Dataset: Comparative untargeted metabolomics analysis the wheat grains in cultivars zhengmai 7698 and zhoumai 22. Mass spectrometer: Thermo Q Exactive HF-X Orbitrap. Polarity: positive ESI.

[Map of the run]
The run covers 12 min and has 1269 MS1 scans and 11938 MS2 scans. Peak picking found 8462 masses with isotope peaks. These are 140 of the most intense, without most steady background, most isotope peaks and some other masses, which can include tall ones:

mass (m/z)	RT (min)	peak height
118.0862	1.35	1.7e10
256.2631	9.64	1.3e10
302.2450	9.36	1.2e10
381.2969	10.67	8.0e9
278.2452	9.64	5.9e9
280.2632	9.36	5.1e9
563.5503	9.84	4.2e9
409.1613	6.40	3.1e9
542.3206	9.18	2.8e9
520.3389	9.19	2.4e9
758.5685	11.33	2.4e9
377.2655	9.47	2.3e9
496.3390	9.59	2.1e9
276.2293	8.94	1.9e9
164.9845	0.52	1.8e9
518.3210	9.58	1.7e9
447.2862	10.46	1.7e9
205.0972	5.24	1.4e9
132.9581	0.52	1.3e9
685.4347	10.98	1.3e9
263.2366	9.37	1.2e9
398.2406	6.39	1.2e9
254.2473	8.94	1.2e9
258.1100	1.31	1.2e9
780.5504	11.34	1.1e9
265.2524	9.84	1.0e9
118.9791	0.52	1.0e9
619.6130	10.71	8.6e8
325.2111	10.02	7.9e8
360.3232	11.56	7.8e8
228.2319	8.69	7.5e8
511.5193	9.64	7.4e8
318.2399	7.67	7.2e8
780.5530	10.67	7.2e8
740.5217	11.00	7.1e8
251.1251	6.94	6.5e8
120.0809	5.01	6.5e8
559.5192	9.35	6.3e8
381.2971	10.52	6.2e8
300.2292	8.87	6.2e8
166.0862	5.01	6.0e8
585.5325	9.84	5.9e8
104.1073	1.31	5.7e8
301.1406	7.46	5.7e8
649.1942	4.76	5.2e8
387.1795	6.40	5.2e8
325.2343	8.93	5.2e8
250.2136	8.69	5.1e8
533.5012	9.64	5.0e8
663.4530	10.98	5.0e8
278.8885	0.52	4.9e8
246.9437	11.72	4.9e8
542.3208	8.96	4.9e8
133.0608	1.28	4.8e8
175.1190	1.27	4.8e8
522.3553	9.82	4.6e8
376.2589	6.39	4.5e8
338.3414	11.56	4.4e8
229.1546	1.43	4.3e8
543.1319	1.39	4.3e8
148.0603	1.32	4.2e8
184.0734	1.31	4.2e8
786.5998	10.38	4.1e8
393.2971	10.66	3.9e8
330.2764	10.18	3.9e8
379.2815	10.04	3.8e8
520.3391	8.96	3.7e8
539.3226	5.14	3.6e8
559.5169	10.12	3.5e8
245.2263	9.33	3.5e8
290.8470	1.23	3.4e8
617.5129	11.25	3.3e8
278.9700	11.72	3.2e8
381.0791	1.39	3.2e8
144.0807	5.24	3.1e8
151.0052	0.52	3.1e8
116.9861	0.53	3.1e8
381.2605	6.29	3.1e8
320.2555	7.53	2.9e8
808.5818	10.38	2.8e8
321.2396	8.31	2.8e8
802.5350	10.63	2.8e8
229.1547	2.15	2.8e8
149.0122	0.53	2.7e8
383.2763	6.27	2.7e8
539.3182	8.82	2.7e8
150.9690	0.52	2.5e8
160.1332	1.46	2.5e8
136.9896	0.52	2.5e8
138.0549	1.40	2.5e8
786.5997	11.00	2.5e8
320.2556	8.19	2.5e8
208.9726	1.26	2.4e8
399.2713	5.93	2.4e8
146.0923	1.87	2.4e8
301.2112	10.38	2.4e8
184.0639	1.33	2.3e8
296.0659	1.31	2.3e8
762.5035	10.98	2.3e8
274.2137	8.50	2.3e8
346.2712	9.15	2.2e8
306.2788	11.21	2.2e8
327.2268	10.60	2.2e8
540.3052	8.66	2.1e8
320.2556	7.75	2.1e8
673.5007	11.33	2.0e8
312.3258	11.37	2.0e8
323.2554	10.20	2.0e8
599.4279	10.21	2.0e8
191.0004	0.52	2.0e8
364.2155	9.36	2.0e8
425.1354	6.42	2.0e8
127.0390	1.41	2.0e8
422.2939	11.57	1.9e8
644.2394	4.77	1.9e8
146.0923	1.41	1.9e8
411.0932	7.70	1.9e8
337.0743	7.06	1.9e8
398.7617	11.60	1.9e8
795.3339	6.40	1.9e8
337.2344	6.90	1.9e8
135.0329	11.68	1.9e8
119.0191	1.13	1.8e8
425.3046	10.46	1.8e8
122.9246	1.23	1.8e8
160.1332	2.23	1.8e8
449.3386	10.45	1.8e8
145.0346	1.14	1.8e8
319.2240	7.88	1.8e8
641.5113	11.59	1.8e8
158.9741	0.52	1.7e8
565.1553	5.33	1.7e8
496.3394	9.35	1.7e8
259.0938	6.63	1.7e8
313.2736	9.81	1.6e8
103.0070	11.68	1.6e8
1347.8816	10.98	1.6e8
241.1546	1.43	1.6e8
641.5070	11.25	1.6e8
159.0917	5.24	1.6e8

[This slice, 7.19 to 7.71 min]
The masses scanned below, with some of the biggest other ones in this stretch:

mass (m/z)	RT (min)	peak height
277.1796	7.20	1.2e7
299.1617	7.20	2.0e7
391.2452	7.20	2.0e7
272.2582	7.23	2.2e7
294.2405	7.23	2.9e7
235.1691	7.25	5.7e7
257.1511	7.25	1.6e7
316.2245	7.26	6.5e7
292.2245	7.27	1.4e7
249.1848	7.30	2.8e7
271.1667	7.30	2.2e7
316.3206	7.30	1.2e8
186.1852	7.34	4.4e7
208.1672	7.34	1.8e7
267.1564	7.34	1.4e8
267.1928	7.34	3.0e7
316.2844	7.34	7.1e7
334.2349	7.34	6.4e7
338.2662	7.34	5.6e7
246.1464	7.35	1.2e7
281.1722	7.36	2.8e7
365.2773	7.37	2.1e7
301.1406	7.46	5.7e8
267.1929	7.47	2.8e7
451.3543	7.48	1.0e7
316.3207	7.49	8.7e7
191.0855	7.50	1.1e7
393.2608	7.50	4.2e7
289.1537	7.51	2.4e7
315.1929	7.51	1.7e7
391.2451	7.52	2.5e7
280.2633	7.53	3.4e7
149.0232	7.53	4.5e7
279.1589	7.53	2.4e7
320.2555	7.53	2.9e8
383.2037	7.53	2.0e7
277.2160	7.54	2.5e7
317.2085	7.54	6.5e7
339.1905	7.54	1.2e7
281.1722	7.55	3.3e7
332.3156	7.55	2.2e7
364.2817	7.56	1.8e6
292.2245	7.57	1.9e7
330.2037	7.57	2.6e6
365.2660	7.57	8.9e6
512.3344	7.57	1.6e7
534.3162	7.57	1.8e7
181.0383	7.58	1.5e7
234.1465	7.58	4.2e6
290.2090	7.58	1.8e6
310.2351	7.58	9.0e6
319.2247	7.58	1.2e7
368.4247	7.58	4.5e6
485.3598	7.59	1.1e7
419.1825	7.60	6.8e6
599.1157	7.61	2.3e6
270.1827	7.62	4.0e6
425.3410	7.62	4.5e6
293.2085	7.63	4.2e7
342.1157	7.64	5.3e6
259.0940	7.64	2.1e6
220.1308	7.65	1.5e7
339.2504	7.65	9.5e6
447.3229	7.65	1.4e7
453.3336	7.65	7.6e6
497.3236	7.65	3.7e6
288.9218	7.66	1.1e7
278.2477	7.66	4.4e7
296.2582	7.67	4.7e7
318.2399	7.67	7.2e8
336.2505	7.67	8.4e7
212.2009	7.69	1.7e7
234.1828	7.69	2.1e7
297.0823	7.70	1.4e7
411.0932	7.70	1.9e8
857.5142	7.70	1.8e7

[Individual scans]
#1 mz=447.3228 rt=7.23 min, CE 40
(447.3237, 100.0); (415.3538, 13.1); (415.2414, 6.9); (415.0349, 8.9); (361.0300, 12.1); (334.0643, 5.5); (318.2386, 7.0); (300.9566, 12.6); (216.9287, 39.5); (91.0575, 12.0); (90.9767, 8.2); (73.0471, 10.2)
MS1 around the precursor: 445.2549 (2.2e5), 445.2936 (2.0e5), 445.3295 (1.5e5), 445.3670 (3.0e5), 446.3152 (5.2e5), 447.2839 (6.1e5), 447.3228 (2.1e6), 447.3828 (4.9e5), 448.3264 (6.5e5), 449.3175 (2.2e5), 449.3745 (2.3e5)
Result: Ion formula probably C29H44NaO2+. Another ion of the same compound would help confirm this.

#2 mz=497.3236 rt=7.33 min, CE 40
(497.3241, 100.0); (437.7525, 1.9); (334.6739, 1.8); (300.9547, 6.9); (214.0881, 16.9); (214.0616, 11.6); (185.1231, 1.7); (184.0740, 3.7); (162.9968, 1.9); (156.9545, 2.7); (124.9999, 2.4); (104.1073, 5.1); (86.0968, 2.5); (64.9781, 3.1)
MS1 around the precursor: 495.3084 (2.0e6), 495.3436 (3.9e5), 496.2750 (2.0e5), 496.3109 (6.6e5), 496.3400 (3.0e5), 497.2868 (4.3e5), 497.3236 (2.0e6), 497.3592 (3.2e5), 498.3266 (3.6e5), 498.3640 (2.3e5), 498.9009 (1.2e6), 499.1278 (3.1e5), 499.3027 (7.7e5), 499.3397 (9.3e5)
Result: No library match. Formula: undetermined. Fragments with one fitting formula: 104.1073 C5H14NO+, 86.0968 C5H12N+. Possible markers: 104.1073 (choline).

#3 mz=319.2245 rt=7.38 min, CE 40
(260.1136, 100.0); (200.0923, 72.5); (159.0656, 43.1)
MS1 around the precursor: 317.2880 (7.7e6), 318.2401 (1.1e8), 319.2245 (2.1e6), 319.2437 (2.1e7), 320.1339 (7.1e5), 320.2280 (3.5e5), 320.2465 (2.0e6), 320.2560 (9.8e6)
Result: Composition C18H32NaO3+; not identified further. Another ion of the same compound would help confirm this. The spectrum may be mixed.

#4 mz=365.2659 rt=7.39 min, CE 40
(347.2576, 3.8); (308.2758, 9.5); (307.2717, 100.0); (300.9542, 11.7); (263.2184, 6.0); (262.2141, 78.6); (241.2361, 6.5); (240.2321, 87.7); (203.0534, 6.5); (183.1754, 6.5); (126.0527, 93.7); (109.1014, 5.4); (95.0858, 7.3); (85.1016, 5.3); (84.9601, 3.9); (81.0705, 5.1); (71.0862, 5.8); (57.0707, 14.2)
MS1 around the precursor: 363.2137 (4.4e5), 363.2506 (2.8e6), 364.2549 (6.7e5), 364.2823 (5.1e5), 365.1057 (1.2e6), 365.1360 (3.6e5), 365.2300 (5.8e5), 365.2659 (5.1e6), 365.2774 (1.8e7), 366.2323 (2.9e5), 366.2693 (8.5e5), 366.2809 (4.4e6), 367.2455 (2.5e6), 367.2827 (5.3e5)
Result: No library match. Formula: undetermined. Fragments with one fitting formula: 109.1014 C8H13+, 95.0858 C7H11+, 85.1016 C6H13+, 81.0705 C6H9+, 71.0862 C5H11+, 57.0707 C4H9+. The spectrum may be mixed.

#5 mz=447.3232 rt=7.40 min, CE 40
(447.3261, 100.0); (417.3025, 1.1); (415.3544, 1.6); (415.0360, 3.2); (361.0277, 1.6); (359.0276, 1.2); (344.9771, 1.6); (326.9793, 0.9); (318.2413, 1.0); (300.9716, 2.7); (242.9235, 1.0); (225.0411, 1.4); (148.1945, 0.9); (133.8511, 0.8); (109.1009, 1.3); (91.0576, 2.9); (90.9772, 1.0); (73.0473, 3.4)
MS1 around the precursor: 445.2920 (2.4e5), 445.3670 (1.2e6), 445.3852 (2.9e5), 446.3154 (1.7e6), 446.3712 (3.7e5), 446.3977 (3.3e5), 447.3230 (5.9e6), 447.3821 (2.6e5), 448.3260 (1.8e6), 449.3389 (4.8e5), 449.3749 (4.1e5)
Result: Ion formula probably C29H44NaO2+. Another ion of the same compound would help confirm this.

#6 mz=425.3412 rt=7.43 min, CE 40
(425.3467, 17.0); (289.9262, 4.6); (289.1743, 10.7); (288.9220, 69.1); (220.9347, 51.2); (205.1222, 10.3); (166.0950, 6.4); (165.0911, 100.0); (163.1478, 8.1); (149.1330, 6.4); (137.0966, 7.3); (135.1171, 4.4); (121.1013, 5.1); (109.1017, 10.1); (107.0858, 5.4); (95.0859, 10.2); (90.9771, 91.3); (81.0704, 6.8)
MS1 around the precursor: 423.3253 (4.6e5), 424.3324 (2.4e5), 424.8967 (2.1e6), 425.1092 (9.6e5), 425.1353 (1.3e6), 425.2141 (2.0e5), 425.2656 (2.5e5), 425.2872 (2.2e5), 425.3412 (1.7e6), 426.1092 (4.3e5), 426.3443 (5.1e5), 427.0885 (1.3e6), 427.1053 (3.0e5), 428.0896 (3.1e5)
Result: [M+H]+ of C29H44O2; a weak lead is alpha-Tocotrienol, CC(C)=CCCC(C)=CCCC(C)=CCCC1(C)CCc2c(C)c(O)c(C)c(C)c2O1 or something close to it. Some main peaks are unassigned, so the spectrum may be mixed. The spectrum may be mixed.

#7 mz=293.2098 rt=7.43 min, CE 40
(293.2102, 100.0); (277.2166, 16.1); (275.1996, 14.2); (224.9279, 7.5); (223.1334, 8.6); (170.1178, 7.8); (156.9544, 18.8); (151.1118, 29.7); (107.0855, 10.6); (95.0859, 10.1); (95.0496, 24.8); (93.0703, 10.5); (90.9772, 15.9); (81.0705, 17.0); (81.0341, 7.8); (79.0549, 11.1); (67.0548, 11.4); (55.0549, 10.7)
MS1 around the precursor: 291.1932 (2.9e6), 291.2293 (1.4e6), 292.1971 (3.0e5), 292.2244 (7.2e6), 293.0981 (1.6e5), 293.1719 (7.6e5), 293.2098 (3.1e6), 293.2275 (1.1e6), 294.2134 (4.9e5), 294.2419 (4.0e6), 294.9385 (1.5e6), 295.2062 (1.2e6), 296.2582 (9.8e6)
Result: Composition C18H29O3+; not identified further. A better scan would help confirm this.
Peak assignments: 55.0549 = C4H7+; 67.0548 = C5H7+; 79.0549 = C6H7+; 81.0341 = C5H5O+; 81.0705 = C6H9+; 93.0703 = C7H9+; 95.0496 = C6H7O+; 95.0859 = C7H11+; 107.0855 = C8H11+; 151.1118 = C10H15O+; 223.1334 = C13H19O3+ (loss of C5H10); 293.2102 = C18H29O3+ (precursor)

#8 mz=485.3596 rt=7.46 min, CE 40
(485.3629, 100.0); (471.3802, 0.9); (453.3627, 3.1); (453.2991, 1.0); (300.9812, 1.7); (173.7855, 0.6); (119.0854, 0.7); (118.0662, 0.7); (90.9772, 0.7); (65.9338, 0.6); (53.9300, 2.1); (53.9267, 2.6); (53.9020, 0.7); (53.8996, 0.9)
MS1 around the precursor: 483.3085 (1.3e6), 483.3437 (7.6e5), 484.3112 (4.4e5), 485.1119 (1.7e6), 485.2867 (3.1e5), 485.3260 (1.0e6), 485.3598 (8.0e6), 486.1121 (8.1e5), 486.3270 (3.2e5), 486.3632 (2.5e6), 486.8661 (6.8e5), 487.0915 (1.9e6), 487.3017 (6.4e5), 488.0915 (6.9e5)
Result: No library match. Formula: undetermined. Fragments with one fitting formula: 119.0854 C9H11+, 118.0662 C8H8N+.

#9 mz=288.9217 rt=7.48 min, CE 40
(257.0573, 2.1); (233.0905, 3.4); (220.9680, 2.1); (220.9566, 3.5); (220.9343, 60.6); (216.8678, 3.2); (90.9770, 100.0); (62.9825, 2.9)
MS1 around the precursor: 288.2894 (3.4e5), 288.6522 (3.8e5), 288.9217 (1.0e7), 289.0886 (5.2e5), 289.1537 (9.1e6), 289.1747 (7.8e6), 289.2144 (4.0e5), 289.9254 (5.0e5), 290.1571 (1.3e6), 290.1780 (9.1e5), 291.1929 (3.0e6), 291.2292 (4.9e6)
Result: Reads as inorganic or metal-containing ion. The spectrum may be mixed.

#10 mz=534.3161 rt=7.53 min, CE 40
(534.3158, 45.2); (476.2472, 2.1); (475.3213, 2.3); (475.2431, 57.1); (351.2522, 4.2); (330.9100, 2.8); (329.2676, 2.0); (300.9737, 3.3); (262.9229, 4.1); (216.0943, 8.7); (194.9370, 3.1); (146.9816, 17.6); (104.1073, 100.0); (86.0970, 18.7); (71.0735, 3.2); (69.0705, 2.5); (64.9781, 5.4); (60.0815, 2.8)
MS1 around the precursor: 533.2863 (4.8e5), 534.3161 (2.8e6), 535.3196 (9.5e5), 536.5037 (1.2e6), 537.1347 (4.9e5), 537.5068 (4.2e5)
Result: A weak lead: LPC 16:0;O, C24H50NO8P, [M+Na]+.
Peak assignments: 86.0970 = C5H12N+; 104.1073 = C5H14NO+; 146.9816 = C2H5NaO4P+; 475.2431 = C21H41NaO8P+ (loss of C3H9N); 534.3158 = C24H50NNaO8P+ (precursor)

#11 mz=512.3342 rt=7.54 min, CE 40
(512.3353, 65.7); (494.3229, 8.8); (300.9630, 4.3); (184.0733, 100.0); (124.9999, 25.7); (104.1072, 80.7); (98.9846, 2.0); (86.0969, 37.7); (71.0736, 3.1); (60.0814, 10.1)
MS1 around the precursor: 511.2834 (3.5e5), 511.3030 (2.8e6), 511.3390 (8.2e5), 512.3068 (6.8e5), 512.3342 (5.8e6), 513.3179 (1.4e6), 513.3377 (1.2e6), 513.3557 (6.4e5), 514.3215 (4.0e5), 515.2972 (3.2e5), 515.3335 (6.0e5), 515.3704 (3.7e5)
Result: Appears at about the same time as scan 10, and the two masses fit one molecule, C24H50NO8P, as [M+Na]+ there and [M+H]+ here. A weak lead: LPC 16:0;O, C24H50NO8P, [M+H]+.
Peak assignments: 60.0814 = C3H10N+; 86.0969 = C5H12N+; 104.1072 = C5H14NO+; 124.9999 = C2H6O4P+; 184.0733 = C5H15NO4P+; 494.3229 = C24H49NO7P+ (loss of H2O); 512.3353 = C24H51NO8P+ (precursor)

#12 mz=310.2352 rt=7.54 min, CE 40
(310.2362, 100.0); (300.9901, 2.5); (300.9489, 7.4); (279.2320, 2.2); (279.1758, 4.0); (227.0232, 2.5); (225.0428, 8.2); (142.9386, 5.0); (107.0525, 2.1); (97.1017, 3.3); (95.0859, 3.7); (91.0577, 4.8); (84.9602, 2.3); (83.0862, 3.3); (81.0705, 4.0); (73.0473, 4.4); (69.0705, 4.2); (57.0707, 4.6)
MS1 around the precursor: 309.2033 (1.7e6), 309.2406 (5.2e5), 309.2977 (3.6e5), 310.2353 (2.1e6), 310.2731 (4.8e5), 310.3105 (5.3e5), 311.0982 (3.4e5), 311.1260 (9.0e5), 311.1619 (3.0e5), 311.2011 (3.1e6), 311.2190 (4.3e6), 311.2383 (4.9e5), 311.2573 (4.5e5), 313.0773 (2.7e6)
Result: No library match. Formula: undetermined. Fragments with one fitting formula: 97.1017 C7H13+, 95.0859 C7H11+, 83.0862 C6H11+, 81.0705 C6H9+, 69.0705 C5H9+, 57.0707 C4H9+.

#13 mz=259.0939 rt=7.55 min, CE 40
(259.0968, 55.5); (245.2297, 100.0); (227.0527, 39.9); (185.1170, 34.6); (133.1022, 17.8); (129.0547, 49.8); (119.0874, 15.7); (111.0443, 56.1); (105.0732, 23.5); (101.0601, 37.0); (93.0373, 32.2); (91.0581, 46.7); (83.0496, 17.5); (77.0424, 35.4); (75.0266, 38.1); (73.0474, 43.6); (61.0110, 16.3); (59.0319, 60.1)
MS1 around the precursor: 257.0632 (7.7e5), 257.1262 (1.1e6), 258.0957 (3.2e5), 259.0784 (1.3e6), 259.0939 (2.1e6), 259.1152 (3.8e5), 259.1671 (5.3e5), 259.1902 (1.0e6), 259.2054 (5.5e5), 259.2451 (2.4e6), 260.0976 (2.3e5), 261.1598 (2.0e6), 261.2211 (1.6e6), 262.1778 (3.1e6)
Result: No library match. Formula: undetermined. Fragments with one fitting formula: 133.1022 C10H13+, 111.0443 C6H7O2+, 101.0601 C5H9O2+, 83.0496 C5H7O+. The spectrum may be mixed.

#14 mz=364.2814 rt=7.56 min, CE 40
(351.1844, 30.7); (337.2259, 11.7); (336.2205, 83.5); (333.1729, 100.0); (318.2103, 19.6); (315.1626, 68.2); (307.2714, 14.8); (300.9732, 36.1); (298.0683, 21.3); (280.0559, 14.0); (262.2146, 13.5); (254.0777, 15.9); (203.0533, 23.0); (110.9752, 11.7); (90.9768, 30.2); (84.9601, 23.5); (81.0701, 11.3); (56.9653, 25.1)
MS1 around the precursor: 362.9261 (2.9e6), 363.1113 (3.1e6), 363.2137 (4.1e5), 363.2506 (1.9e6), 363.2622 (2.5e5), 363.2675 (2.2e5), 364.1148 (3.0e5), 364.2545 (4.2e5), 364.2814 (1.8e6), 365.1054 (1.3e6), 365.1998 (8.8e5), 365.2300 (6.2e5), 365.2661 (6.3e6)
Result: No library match. Formula: undetermined. Fragments with one fitting formula: 81.0701 C6H9+.

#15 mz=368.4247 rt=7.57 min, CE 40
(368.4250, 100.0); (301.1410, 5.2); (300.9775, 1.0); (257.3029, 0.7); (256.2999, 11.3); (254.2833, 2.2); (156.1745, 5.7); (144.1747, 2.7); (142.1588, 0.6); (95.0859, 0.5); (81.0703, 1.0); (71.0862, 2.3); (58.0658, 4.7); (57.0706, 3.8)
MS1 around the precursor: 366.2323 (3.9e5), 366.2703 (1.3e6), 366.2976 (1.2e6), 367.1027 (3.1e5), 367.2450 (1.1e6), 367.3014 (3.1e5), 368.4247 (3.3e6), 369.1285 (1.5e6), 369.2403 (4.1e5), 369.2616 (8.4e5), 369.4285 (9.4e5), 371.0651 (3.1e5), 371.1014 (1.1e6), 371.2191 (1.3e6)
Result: [M]+ of C25H54N, probably methyltrioctylammonium, CCCCCCCC[N+](C)(CCCCCCCC)CCCCCCCC.
Peak assignments: 57.0706 = C4H9+ (*CCCC); 58.0658 = C3H8N+; 71.0862 = C5H11+ (*CCCCC); 142.1588 = C9H20N+; 144.1747 = C9H22N+; 156.1745 = C10H22N+; 256.2999 = C17H38N+; 368.4250 = C25H54N+ (precursor)
Structure candidates for C25H54N [M]+, most likely first: methyltrioctylammonium, CCCCCCCC[N+](C)(CCCCCCCC)CCCCCCCC (0.73); other (0.27)

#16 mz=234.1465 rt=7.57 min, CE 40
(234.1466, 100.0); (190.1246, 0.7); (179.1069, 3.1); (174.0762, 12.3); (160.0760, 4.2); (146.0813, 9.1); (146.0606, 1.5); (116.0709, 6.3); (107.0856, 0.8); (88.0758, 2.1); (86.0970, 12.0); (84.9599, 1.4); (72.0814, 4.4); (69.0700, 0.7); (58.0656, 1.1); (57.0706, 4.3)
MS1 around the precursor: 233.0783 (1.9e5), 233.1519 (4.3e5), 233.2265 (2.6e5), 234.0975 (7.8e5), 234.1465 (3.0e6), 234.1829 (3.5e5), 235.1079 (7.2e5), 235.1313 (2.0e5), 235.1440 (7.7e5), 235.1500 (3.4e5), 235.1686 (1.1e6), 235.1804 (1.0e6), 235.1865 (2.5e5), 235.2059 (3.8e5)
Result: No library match. Formula: undetermined. Fragments with one fitting formula: 146.0813 C6H12NO3+, 116.0709 C5H10NO2+, 107.0856 C8H11+, 88.0758 C4H10NO+, 86.0970 C5H12N+, 72.0814 C4H10N+, 69.0700 C5H9+, 58.0656 C3H8N+, 57.0706 C4H9+. Possible markers: 86.0970 (leucine or isoleucine immonium).

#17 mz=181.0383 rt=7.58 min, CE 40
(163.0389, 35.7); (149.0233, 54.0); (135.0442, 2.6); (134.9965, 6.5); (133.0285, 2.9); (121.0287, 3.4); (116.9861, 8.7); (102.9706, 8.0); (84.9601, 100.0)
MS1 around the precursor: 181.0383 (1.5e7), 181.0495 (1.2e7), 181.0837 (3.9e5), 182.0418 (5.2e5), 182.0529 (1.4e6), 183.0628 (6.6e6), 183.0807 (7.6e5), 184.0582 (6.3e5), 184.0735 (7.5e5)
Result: Likely calcium adduct ion: CaC4H13O5+.

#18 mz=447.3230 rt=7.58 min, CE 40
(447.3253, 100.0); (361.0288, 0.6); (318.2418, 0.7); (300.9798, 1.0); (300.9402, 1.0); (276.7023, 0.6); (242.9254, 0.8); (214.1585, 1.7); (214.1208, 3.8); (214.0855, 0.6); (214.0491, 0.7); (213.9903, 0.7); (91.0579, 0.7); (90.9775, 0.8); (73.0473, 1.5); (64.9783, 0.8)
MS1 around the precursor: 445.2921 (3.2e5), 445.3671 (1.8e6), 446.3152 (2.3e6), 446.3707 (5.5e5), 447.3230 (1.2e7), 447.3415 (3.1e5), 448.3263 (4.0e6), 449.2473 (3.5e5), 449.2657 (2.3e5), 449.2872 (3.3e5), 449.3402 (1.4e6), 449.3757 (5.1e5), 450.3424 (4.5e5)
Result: Ion formula probably C29H44NaO2+. Another ion of the same compound would help confirm this.

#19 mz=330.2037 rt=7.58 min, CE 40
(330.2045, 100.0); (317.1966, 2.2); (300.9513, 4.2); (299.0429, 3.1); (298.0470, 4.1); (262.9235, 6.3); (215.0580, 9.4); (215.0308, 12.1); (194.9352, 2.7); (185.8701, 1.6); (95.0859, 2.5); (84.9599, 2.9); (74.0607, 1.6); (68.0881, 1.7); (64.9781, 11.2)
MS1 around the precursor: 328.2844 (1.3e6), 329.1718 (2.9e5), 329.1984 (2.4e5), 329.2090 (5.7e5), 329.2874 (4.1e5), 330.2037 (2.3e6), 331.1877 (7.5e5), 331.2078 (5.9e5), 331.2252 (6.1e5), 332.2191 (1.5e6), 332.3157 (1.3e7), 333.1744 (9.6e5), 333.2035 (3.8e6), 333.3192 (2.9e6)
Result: Composition C18H29NNaO3+; not identified further. Another ion of the same compound would help confirm this.

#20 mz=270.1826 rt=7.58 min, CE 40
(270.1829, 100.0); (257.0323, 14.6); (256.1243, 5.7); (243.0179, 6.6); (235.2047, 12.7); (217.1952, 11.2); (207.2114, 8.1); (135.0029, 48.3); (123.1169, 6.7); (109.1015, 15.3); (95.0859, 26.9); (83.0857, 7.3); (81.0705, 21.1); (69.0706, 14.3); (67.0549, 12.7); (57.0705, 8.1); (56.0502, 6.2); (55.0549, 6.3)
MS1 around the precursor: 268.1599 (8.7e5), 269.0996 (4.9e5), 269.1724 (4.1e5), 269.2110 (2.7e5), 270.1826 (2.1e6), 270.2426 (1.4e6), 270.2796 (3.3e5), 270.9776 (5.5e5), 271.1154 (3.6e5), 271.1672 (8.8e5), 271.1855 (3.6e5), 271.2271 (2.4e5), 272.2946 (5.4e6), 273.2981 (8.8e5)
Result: Composition C16H25NNaO+; not identified further. Another ion of the same compound would help confirm this.
Peak assignments: 55.0549 = C4H7+; 56.0502 = C3H6N+; 57.0705 = C4H9+; 67.0549 = C5H7+; 69.0706 = C5H9+; 81.0705 = C6H9+; 83.0857 = C6H11+; 95.0859 = C7H11+; 109.1015 = C8H13+; 123.1169 = C9H15+; 217.1952 = C16H25+ (loss of NNaO); 270.1829 = C16H25NNaO+ (precursor)

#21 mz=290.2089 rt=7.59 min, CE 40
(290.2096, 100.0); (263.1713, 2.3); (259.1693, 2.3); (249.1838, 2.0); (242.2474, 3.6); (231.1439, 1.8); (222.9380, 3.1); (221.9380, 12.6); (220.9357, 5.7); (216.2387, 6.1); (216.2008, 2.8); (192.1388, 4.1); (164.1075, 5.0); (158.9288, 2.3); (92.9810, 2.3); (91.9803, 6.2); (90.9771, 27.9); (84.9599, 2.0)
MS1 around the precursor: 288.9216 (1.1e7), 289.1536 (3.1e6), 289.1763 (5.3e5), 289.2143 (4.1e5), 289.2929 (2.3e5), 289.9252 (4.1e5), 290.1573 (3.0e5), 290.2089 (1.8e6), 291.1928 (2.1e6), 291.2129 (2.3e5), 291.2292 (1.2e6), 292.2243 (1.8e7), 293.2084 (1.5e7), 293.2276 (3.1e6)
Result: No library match. Formula: undetermined.

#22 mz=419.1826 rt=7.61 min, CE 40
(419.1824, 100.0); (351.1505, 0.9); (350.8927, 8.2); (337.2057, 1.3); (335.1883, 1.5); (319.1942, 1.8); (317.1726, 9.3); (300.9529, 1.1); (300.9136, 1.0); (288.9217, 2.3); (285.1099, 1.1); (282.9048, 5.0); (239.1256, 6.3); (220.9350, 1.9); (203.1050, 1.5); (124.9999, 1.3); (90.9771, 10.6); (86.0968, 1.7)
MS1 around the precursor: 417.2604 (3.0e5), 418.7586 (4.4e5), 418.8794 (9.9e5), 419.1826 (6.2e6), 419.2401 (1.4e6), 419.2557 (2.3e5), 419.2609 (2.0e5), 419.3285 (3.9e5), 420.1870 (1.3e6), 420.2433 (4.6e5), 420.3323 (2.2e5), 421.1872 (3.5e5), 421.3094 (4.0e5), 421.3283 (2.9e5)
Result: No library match. Formula: undetermined. Fragments with one fitting formula: 86.0968 C5H12N+.

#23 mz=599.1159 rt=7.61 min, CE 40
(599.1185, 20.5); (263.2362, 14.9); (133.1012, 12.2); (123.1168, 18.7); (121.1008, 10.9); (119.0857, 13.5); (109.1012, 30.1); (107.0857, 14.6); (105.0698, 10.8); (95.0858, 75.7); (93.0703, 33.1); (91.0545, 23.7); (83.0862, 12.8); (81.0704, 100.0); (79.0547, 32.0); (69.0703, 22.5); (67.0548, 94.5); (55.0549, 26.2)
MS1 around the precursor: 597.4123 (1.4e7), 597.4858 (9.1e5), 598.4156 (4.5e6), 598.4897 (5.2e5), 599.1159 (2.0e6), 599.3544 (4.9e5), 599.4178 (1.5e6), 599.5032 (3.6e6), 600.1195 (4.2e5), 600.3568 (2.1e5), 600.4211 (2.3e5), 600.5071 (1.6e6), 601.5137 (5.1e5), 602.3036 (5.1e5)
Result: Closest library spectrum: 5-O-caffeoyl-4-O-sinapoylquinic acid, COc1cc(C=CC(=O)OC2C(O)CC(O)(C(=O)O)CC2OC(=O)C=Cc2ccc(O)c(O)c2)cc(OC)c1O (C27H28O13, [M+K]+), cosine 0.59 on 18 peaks; too weak to name it. Candidate ion formulas, none certain: C30H24NaO12+, score 0.29. Fragments with one fitting formula: 133.1012 C10H13+, 123.1168 C9H15+, 121.1008 C9H13+, 119.0857 C9H11+, 109.1012 C8H13+, 107.0857 C8H11+, 105.0698 C8H9+, 95.0858 C7H11+, 93.0703 C7H9+, 91.0545 C7H7+, 83.0862 C6H11+, 81.0704 C6H9+, 79.0547 C6H7+, 69.0703 C5H9+, 67.0548 C5H7+, 55.0549 C4H7+. Possible markers: 91.0545 (benzyl or tropylium). The spectrum may be mixed.

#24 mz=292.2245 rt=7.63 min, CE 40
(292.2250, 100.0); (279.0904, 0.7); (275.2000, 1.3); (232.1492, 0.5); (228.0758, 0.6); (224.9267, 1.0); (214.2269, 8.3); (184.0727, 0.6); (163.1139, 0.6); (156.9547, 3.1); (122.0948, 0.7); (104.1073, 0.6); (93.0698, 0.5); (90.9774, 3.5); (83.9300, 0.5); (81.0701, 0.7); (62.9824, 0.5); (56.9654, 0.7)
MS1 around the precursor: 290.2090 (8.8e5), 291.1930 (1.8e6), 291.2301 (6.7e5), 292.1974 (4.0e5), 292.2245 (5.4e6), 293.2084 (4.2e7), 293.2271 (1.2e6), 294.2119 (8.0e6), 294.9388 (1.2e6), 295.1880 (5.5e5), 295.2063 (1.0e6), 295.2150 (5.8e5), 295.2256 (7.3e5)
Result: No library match. Formula: undetermined. Precursor loses NH3 to 275.2000. Fragments with one fitting formula: 104.1073 C5H14NO+, 81.0701 C6H9+.

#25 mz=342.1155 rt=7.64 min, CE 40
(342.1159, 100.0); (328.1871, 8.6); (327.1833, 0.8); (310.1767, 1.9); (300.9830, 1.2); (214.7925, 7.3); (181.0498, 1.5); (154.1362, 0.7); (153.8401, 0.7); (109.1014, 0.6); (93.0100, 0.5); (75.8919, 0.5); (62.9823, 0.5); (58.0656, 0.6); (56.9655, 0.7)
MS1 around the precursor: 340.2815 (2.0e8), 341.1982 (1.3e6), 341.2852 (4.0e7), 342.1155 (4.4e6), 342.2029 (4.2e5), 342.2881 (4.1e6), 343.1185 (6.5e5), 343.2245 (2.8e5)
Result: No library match. Formula: undetermined. Fragments with one fitting formula: 109.1014 C8H13+, 58.0656 C3H8N+. The spectrum may be mixed.

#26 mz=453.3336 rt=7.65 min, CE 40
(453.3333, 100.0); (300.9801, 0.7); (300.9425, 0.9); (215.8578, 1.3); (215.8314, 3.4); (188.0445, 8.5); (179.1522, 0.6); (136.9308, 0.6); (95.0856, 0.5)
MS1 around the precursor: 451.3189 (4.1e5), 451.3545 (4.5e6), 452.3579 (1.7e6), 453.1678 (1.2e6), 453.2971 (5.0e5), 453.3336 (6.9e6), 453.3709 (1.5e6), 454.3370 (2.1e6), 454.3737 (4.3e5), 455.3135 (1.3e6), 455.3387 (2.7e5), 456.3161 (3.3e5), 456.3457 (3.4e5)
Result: Ion formula probably C28H46NaO3+.
Peak assignments: 95.0856 = C7H11+; 188.0445 = C9H9NaO3+•; 453.3333 = C28H46NaO3+ (precursor)

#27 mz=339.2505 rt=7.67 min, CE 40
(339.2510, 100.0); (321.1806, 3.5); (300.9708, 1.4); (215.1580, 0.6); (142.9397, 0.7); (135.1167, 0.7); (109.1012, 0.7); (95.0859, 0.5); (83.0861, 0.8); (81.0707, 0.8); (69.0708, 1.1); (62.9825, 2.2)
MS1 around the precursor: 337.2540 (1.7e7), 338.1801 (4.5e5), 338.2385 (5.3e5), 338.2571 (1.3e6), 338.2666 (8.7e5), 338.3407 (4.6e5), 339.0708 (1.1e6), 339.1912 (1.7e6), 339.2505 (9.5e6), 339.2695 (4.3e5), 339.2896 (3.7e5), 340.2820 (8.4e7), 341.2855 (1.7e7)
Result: Ion formula probably C18H36NaO4+.

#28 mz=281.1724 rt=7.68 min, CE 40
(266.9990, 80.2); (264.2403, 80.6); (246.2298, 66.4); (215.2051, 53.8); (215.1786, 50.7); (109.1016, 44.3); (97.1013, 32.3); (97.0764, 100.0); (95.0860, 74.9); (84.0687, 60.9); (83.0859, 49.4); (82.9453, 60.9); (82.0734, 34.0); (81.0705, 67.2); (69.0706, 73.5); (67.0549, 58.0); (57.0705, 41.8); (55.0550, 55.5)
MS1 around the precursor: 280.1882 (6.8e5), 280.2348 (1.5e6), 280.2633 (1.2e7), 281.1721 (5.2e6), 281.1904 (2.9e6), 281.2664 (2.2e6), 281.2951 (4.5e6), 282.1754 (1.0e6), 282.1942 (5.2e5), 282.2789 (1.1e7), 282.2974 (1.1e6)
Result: Likely formula C14H26O4 ([M+Na]+, ion C14H26NaO4+). The spectrum may be mixed.

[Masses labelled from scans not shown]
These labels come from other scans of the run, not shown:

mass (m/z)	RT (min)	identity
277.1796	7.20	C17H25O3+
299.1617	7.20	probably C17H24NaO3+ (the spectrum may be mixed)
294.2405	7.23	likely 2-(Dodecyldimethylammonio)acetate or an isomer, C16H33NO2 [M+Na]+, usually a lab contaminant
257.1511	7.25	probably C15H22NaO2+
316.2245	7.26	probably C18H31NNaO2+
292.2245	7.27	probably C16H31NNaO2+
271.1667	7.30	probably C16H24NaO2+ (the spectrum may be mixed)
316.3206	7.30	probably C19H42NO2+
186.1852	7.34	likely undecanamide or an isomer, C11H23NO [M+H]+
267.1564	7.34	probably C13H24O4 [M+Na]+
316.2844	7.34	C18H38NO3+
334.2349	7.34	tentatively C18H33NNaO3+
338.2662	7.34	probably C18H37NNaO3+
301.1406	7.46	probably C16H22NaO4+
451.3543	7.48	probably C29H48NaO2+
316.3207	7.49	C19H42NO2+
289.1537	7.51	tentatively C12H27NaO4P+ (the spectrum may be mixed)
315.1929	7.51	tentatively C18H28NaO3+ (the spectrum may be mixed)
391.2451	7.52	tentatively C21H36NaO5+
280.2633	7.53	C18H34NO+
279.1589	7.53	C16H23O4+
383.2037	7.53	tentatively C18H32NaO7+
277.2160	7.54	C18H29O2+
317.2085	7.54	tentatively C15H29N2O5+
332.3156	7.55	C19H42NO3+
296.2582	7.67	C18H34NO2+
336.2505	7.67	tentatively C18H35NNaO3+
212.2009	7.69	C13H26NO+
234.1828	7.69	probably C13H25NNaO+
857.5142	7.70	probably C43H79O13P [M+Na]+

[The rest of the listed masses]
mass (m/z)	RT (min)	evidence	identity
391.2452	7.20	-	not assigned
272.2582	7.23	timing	probably [M+H]+ of the molecule that gives 294.2405 (likely 2-(Dodecyldimethylammonio)acetate or an isomer), usually a lab contaminant
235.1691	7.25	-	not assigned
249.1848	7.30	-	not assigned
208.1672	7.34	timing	probably [M+Na]+ of the molecule that gives 186.1852 (likely undecanamide or an isomer)
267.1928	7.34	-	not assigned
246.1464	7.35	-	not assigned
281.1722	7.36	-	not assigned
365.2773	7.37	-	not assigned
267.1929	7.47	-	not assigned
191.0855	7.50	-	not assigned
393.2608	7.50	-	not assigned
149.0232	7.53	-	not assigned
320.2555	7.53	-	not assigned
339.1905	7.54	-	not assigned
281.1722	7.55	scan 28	probably C14H26O4 [M+Na]+ (the spectrum may be mixed)
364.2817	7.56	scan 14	not assigned
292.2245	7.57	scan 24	not assigned
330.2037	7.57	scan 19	probably C18H29NNaO3+
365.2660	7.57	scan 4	not assigned
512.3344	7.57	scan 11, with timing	probably [M+H]+ of the molecule that gives 534.3162 (tentatively LPC 16:0;O)
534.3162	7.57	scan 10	tentatively LPC 16:0;O, C24H50NO8P [M+Na]+
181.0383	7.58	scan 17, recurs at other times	probably a calcium adduct ion (perhaps background, or a peak's tail)
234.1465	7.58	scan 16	not assigned
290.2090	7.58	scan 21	not assigned
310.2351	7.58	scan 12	not assigned
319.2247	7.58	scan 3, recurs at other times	probably C18H32NaO3+ (the spectrum may be mixed) (perhaps background, or a peak's tail)
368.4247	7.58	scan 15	likely methyltrioctylammonium, C25H54N [M]+, usually a lab contaminant
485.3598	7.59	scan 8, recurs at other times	not assigned (perhaps background, or a peak's tail)
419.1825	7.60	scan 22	not assigned
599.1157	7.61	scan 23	not assigned
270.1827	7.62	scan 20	probably C16H25NNaO+
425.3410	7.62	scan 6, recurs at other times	tentatively alpha-Tocotrienol or an isomer, C29H44O2 [M+H]+ (the spectrum may be mixed) (perhaps background, or a peak's tail)
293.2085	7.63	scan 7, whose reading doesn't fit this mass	not assigned
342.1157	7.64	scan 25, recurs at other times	not assigned (perhaps background, or a peak's tail)
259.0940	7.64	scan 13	not assigned
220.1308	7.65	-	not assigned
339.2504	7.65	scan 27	tentatively C18H36NaO4+
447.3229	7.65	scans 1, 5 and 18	tentatively C29H44NaO2+
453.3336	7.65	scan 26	tentatively C28H46NaO3+
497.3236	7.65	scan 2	not assigned
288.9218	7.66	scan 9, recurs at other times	probably an inorganic or metal-containing ion (perhaps background, or a peak's tail)
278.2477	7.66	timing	probably [M+H-H2O]+ of the molecule that gives 296.2582 (C18H33NO2)
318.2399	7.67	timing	probably [M+Na]+ of the molecule that gives 296.2582 (C18H33NO2)
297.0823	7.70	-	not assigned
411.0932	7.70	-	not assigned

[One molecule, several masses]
- At 7.23 min, 2 masses probably come from one molecule, likely 2-(Dodecyldimethylammonio)acetate or an isomer (C16H33NO2), usually a lab contaminant: 294.2405 [M+Na]+ and 272.2582 [M+H]+.
- At 7.34 min, 2 masses probably come from one molecule, likely undecanamide or an isomer (C11H23NO): 186.1852 [M+H]+ and 208.1672 [M+Na]+.
- At 7.57 min, 2 masses probably come from one molecule, tentatively LPC 16:0;O (C24H50NO8P): 534.3162 [M+Na]+ and 512.3344 [M+H]+.
- At 7.67 min, 3 masses probably come from one molecule, C18H33NO2: 296.2582 [M+H]+, 318.2399 [M+Na]+ and 278.2477 [M+H-H2O]+.